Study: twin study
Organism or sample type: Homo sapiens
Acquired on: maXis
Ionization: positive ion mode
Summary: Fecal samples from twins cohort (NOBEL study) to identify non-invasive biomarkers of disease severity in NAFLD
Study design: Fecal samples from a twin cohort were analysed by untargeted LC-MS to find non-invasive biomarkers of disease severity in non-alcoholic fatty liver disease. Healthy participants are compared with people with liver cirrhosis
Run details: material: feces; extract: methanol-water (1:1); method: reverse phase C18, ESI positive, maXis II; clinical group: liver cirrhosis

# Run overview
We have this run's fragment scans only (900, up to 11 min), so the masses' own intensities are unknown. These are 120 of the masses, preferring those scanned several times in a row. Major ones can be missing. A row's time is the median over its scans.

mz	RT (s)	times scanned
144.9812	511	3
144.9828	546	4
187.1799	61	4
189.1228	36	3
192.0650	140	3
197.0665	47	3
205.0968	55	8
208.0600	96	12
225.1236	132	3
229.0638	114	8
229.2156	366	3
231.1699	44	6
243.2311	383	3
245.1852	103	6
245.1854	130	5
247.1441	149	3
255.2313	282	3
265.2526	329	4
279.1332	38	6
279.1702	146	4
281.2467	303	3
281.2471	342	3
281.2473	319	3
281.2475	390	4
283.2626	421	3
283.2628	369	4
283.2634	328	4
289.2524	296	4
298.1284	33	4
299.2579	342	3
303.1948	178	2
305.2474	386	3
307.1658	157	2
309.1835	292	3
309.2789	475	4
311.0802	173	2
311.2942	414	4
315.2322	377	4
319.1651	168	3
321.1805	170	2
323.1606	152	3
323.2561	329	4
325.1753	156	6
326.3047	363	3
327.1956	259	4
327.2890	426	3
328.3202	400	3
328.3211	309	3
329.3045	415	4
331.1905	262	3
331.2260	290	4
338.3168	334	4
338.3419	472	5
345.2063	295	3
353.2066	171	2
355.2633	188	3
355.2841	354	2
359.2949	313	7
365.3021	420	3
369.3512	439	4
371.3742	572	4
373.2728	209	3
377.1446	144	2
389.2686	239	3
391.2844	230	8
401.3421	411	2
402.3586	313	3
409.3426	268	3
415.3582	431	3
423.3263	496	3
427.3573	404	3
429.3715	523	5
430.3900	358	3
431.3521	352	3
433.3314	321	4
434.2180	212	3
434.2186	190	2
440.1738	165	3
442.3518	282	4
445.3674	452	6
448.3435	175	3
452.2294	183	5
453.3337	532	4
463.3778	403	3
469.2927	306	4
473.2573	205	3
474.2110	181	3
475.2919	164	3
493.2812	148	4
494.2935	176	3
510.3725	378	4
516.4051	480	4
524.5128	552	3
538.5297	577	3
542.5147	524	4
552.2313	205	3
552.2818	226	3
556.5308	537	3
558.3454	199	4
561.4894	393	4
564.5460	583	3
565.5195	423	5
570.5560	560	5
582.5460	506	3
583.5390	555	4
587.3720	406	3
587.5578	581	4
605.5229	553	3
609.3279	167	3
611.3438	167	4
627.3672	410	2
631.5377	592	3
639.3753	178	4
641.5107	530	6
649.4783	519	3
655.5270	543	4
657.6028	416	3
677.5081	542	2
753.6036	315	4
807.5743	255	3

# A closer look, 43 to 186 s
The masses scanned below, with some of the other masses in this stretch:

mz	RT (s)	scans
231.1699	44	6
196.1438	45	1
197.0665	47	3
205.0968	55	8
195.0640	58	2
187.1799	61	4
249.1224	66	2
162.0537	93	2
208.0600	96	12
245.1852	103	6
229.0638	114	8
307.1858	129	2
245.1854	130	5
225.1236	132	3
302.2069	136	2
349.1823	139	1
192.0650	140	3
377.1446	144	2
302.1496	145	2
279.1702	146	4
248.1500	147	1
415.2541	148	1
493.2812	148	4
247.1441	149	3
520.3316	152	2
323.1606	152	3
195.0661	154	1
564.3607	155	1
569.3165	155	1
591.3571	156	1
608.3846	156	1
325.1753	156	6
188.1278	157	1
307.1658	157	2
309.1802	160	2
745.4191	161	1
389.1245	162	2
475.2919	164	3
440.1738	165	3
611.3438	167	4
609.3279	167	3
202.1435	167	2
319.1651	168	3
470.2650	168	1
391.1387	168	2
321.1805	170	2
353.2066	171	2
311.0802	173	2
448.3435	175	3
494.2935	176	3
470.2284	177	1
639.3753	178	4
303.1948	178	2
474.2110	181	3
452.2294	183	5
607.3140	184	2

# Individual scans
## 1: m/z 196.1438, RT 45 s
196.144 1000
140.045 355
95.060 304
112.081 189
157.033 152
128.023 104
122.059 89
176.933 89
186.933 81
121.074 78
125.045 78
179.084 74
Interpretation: Tentative composition C10H18N3O+. A better scan would help confirm this.

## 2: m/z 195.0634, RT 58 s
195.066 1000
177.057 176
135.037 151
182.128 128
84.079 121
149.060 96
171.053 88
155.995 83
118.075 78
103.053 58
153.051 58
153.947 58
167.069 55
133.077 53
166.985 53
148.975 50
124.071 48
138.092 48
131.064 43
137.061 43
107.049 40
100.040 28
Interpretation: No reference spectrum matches. No formula scored well. Losses from the precursor: C2H2O to 153.051. By mass alone: 100.040 C4H6NO2+.

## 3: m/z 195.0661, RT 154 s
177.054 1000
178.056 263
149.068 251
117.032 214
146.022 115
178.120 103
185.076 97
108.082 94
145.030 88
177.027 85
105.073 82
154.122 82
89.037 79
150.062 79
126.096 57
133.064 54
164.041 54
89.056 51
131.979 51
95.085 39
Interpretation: Ion C10H11O4+, likely [M+H]+ of C10H10O4; structure open. (p = 0.82).
Annotated peaks:
- 117.032 C8H5O+ (loss of C2H6O3)
- 133.064 C9H9O+ (loss of CH2O3)
- 177.054 C10H9O3+ (loss of H2O)

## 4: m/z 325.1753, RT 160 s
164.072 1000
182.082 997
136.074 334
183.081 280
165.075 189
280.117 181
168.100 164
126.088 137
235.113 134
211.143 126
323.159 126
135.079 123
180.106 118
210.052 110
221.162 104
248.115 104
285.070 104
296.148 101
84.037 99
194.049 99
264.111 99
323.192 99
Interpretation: Tentative composition C16H25N2O5+. A better scan would help confirm this.

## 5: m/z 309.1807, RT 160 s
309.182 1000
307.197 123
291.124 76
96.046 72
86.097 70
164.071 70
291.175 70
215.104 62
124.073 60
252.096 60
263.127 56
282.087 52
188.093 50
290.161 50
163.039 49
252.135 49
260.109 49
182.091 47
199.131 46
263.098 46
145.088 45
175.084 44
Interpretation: Tentative composition C16H25N2O4+. A better scan would help confirm this.

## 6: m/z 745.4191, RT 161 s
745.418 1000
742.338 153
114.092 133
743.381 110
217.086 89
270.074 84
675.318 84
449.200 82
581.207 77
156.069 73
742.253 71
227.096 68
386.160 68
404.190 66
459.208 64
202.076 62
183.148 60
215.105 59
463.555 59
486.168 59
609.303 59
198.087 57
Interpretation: Tentative composition C32H66NaO17+. Another ion of the same compound would help confirm this.

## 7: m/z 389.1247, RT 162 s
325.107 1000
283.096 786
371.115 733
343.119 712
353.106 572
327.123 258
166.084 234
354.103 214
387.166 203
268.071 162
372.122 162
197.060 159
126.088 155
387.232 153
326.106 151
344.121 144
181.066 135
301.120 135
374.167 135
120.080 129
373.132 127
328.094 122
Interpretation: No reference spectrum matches. No formula scored well. Losses from the precursor: CH2O2 to 343.119, CH2O2 + H2O to 325.107. By mass alone: 120.080 C8H10N+.

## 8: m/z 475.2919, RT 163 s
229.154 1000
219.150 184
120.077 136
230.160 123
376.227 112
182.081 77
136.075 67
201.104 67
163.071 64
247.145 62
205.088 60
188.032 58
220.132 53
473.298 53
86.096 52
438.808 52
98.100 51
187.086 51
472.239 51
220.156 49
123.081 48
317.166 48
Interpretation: Tentative composition C25H39N4O5+. (p = 0.58).
Annotated peaks:
- 86.096 C5H12N+
- 136.075 C8H10NO+
- 163.071 C5H11N2O4+
- 182.081 C9H12NO3+
- 187.086 C11H11N2O+
- 220.132 C13H18NO2+
- 229.154 C11H21N2O3+

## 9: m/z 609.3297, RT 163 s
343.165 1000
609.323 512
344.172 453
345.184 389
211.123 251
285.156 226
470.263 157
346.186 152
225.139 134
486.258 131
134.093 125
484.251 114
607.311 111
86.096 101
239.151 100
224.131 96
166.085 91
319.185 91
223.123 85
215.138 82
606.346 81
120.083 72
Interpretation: Ion C33H45N4O7+, likely [M+H]+ of C33H44N4O7; structure open. (p = 0.85). Class: Tetrapyrroles and derivatives. A better scan would help confirm this.
Annotated peaks:
- 86.096 C5H12N+
- 134.093 C4H12N3O2+
- 166.085 C9H12NO2+
- 211.123 C14H15N2+
- 215.138 C10H19N2O3+
- 223.123 C15H15N2+
- 225.139 C15H17N2+
- 239.151 C13H21NO3+•
- 319.185 C14H27N2O6+
- 343.165 C19H23N2O4+
- 344.172 C19H24N2O4+•
- 345.184 C24H25O2+
- 470.263 C26H36N3O5+
- 486.258 C26H36N3O6+
- 609.323 C33H45N4O7+ (precursor)

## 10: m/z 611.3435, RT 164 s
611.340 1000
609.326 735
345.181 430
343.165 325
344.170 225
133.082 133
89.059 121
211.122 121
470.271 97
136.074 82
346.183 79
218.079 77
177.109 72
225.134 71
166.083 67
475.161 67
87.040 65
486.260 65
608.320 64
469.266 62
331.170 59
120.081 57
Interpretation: Ion C33H47N4O7+, likely [M+H]+ of C33H46N4O7; structure open. (p = 0.88). Class: Tetrapyrroles and derivatives. A better scan would help confirm this.
Annotated peaks:
- 120.081 C8H10N+
- 136.074 C6H8N4+•
- 211.122 C14H15N2+
- 218.079 C12H12NO3+
- 225.134 C10H17N4O2+
- 331.170 C23H23O2+
- 343.165 C19H23N2O4+
- 344.170 C16H26NO7+
- 345.181 C19H25N2O4+
- 470.271 C22H38N4O7+•
- 611.340 C33H47N4O7+ (precursor)

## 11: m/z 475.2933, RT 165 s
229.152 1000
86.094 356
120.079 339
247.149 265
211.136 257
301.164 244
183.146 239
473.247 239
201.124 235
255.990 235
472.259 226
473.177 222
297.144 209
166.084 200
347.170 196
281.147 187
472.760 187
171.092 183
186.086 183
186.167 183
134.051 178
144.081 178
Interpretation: Tentative composition C25H39N4O5+. A better scan would help confirm this.

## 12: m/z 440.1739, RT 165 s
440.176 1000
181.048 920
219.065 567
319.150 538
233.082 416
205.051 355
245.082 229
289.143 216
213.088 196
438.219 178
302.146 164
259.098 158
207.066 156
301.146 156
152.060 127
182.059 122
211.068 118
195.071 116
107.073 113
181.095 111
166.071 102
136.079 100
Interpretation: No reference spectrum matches. No formula scored well.

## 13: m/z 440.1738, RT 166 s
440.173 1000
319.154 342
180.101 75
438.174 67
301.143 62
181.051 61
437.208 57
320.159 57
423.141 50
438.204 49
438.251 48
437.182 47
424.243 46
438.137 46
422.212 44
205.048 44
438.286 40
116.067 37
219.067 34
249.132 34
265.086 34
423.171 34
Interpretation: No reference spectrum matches. Formula candidates: C21H30NO7S+ 0.10. Losses from the precursor: C12H20O10 to 116.067.

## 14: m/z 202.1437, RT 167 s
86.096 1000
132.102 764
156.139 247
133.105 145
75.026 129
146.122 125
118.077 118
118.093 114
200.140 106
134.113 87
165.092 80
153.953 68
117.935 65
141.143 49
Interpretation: Ion C10H20NO3+, likely [M+H]+ of C10H19NO3; structure open. (p = 0.93). Class: Carboxylic acids and derivatives. A better scan would help confirm this.
Annotated peaks:
- 86.096 C5H12N+
- 118.077 C9H10+•
- 132.102 C6H14NO2+ (loss of C4H6O)

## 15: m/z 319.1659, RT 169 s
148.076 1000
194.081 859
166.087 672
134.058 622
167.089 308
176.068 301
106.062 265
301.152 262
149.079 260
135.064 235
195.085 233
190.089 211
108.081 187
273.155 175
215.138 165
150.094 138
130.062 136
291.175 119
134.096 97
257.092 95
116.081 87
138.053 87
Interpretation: Tentative composition C17H23N2O4+. (p = 0.66).
Annotated peaks:
- 108.081 C7H10N+
- 134.096 C9H12N+
- 148.076 C9H10NO+
- 194.081 C10H12NO3+
- 215.138 C10H19N2O3+
- 257.092 C14H13N2O3+
- 301.152 C17H21N2O3+ (loss of H2O)

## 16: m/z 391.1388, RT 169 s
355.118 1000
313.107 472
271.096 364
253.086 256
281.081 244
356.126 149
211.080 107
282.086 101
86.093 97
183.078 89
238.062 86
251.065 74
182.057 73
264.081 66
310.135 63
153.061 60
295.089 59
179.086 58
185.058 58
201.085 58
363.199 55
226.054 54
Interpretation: Ion C20H23O8+, likely [M+H]+ of C20H22O8; structure open. (p = 0.80).
Annotated peaks:
- 185.058 C12H9O2+
- 211.080 C7H15O7+
- 253.086 C16H13O3+
- 271.096 C16H15O4+
- 281.081 C17H13O4+
- 313.107 C18H17O5+ (loss of C2H6O3)
- 355.118 C20H19O6+ (loss of 2 H2O)
- 356.126 C20H20O6+•

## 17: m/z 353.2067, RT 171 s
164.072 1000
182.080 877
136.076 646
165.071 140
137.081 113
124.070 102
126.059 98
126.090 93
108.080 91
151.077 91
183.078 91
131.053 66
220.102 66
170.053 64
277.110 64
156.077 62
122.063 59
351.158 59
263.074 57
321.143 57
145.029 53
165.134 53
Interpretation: Tentative composition C18H29N2O5+.

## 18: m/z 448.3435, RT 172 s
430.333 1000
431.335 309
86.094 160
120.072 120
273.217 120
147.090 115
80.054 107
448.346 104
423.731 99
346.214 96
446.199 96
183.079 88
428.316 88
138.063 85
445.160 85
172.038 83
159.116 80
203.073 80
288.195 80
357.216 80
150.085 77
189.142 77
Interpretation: Composition C27H46NO4+; not identified further. A better scan would help confirm this.

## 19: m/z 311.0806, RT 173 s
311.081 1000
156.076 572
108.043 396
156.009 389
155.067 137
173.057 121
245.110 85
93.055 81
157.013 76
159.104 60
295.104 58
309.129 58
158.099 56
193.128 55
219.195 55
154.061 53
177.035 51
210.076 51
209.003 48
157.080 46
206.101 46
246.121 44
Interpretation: [M+H]+ of C12H14N4O4S; best candidate, uncertain: Sulfadimethoxine, COc1cc(NS(=O)(=O)c2ccc(N)cc2)nc(OC)n1. (p = 0.64).
Chance of each structure for C12H14N4O4S [M+H]+:
- Sulfadimethoxine, COc1cc(NS(=O)(=O)c2ccc(N)cc2)nc(OC)n1, p=64%
- Sulfadoxine, COc1ncnc(NS(=O)(=O)c2ccc(N)cc2)c1OC, p=24%
- sulphamoprine, COc1cc(OC)nc(NS(=O)(=O)c2ccc(N)cc2)n1, p=9%
- none of these, p=3%
Annotated peaks:
- 93.055 C3H9O3+
- 108.043 C6H6NO+
- 154.061 C6H8N3O2+
- 156.009 C4H4N4OS+•
- 156.076 C6H10N3O2+
- 159.104 C11H13N+•
- 173.057 C9H7N3O+•
- 210.076 C10H12NO4+
- 311.081 C12H15N4O4S+ (precursor)

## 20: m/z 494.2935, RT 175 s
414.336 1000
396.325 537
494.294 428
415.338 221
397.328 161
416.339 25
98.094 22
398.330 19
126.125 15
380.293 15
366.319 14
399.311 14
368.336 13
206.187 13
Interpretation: Ion C27H44NO5S+, likely [M+H]+ of C27H43NO5S; structure open. (p = 0.81).
Annotated peaks:
- 396.325 C27H42NO+ (loss of H2O4S)
- 414.336 C27H44NO2+ (loss of SO3)
- 494.294 C27H44NO5S+ (precursor)

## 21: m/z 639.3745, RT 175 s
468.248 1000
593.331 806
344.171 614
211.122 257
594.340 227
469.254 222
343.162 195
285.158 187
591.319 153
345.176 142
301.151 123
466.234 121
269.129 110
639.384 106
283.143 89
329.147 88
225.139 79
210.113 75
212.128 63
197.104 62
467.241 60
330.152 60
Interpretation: Ion C35H51N4O7+, likely [M+H]+ of C35H50N4O7; structure open. A better scan would help confirm this. (p = 0.72).
Annotated peaks:
- 211.122 C14H15N2+
- 225.139 C15H17N2+
- 269.129 C16H17N2O2+
- 283.143 C17H19N2O2+
- 285.158 C17H21N2O2+
- 329.147 C18H21N2O4+
- 330.152 C15H24NO7+
- 466.234 C26H32N3O5+
- 467.241 C28H35O6+
- 468.248 C26H34N3O5+
- 591.319 C33H43N4O6+
- 593.331 C33H45N4O6+ (loss of C2H6O)

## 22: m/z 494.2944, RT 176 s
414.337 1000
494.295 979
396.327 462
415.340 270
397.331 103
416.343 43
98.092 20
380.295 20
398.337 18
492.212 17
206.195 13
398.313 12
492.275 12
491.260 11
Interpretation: Ion C27H44NO5S+, likely [M+H]+ of C27H43NO5S; structure open. (p = 0.81).
Annotated peaks:
- 396.327 C27H42NO+ (loss of H2O4S)
- 414.337 C27H44NO2+ (loss of SO3)
- 494.295 C27H44NO5S+ (precursor)

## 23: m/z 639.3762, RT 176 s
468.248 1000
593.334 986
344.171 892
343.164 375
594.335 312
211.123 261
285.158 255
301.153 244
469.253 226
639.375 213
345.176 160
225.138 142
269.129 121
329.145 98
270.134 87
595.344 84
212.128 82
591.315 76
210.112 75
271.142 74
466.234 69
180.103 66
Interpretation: Ion C35H51N4O7+, likely [M+H]+ of C35H50N4O7; structure open. A better scan would help confirm this. (p = 0.72).
Annotated peaks:
- 210.112 C11H16NO3+
- 211.123 C14H15N2+
- 225.138 C15H17N2+
- 269.129 C16H17N2O2+
- 270.134 C13H20NO5+
- 271.142 C16H19N2O2+
- 285.158 C17H21N2O2+
- 301.153 C17H21N2O3+
- 329.145 C13H21N4O6+
- 343.164 C19H23N2O4+
- 344.171 C19H24N2O4+•
- 466.234 C26H32N3O5+
- 468.248 C26H34N3O5+
- 591.315 C33H43N4O6+
- 593.334 C33H45N4O6+ (loss of C2H6O)
- 595.344 C33H47N4O6+ (loss of C2H4O)
- 639.375 C35H51N4O7+ (precursor)

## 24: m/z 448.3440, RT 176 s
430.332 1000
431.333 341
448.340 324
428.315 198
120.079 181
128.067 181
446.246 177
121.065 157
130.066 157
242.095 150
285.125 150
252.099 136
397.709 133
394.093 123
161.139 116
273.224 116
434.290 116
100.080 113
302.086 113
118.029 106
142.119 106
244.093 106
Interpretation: Composition C27H46NO4+; not identified further. A better scan would help confirm this.

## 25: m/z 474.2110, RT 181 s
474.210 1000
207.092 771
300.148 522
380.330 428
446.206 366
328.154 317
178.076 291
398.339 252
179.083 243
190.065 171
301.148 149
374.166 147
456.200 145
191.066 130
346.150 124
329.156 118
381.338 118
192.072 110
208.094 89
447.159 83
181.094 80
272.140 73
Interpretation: [M+Na]+ of C24H29N5O4; best candidate, uncertain: Valeryl-4-hydroxyvalsartan, CC(O)CCC(=O)N(Cc1ccc(-c2ccccc2-c2nn[nH]n2)cc1)C(C(=O)O)C(C)C. (p = 0.70).
Chance of each structure for C24H29N5O4 [M+Na]+:
- Valeryl-4-hydroxyvalsartan, CC(O)CCC(=O)N(Cc1ccc(-c2ccccc2-c2nn[nH]n2)cc1)C(C(=O)O)C(C)C, p=70%
- none of these, p=30%
Annotated peaks:
- 178.076 C14H10+•
- 181.094 C7H14N2NaO2+
- 190.065 C14H8N+
- 191.066 C9H12NaO3+
- 207.092 C14H11N2+
- 272.140 C18H19NNa+
- 300.148 C20H18N3+
- 301.148 C13H20N5NaO2+•
- 456.200 C24H27N5NaO3+ (loss of H2O)

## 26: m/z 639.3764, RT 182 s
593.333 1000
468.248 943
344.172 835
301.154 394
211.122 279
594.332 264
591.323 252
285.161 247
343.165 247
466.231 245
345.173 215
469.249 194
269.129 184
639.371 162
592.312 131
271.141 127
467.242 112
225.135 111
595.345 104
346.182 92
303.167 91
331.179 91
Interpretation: Ion C35H51N4O7+, likely [M+H]+ of C35H50N4O7; structure open. A better scan would help confirm this. (p = 0.83).
Annotated peaks:
- 211.122 C14H15N2+
- 271.141 C16H19N2O2+
- 301.154 C17H21N2O3+
- 331.179 C22H23N2O+
- 343.165 C19H23N2O4+
- 344.172 C19H24N2O4+•
- 466.231 C26H32N3O5+
- 467.242 C28H35O6+
- 468.248 C26H34N3O5+
- 592.312 C34H44N2O7+•
- 593.333 C33H45N4O6+ (loss of C2H6O)
- 595.345 C33H47N4O6+ (loss of C2H4O)
- 639.371 C35H51N4O7+ (precursor)

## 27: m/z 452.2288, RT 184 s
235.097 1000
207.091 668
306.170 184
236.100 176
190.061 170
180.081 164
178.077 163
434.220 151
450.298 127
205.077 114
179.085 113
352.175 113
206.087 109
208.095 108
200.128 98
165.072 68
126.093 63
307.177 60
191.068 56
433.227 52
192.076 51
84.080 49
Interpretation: Comes out with scan 25, and together they fit one molecule, C24H29N5O4, as [M+Na]+ there and [M+H]+ here. Tentative: Valeryl-4-hydroxyvalsartan (C24H29N5O4, [M+H]+), C(=O)(CCC(C)O)N(Cc1ccc(-c2ccccc2-c2nn[nH]n2)cc1)C(C(=O)O)C(C)C, or a close isomer. Class: Carboxylic acids and derivatives.
Annotated peaks:
- 84.080 C5H10N+
- 178.077 C14H10+•
- 179.085 C14H11+
- 180.081 C13H10N+
- 190.061 C9H8N3O2+
- 200.128 C10H18NO3+
- 206.087 C5H12N5O4+
- 207.091 C14H11N2+
- 306.170 C18H20N5+
- 352.175 C19H22N5O2+
- 434.220 C24H28N5O3+ (loss of H2O)

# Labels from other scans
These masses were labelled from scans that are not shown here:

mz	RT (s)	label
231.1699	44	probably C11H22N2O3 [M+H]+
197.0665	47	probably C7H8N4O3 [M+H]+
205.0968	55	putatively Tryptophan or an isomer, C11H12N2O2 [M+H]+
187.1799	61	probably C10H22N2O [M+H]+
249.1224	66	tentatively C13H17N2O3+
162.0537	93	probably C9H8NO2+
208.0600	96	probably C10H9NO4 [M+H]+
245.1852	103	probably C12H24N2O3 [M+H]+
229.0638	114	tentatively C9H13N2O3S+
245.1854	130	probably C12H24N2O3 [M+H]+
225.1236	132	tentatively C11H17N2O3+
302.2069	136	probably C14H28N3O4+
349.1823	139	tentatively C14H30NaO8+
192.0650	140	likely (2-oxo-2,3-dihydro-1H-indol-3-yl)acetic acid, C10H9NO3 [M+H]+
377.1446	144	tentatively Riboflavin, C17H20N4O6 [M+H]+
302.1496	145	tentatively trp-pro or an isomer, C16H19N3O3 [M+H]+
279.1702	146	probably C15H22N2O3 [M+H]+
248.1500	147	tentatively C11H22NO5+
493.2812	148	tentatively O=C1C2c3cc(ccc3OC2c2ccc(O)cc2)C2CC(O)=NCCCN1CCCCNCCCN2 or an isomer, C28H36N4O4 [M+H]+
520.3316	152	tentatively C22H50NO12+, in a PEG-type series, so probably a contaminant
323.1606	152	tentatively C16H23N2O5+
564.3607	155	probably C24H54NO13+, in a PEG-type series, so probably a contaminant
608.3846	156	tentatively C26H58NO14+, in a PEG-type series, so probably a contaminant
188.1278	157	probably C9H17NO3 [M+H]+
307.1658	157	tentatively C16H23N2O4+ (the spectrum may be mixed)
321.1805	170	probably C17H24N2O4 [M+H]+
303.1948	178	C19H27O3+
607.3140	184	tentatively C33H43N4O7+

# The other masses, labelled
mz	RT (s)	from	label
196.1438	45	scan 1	tentatively C10H18N3O+
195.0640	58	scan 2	not assigned
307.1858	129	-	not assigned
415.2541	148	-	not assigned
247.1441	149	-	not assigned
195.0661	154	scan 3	probably C10H10O4 [M+H]+
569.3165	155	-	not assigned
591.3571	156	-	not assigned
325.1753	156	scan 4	tentatively C16H25N2O5+
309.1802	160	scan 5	tentatively C16H25N2O4+
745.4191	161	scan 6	tentatively C32H66NaO17+
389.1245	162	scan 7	not assigned
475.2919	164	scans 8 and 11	tentatively C25H39N4O5+
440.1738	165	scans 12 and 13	not assigned
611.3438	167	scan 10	probably C33H46N4O7 [M+H]+
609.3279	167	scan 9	probably C33H44N4O7 [M+H]+
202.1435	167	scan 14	probably C10H19NO3 [M+H]+
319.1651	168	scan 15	tentatively C17H23N2O4+
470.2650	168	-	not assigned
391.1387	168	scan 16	probably C20H22O8 [M+H]+
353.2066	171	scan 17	tentatively C18H29N2O5+
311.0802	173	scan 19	tentatively Sulfadimethoxine, C12H14N4O4S [M+H]+, often an added standard
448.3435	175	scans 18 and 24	probably C27H46NO4+
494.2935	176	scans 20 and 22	probably C27H43NO5S [M+H]+
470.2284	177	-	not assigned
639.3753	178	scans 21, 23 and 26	probably C35H50N4O7 [M+H]+
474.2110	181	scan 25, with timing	probably [M+Na]+ of the molecule that gives 452.2294 (tentatively Valeryl-4-hydroxyvalsartan or an isomer)
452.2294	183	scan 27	tentatively Valeryl-4-hydroxyvalsartan or an isomer, C24H29N5O4 [M+H]+

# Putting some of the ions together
- At 183 s, 2 masses probably come from one molecule, tentatively Valeryl-4-hydroxyvalsartan or an isomer (C24H29N5O4): 452.2294 [M+H]+ and 474.2110 [M+Na]+.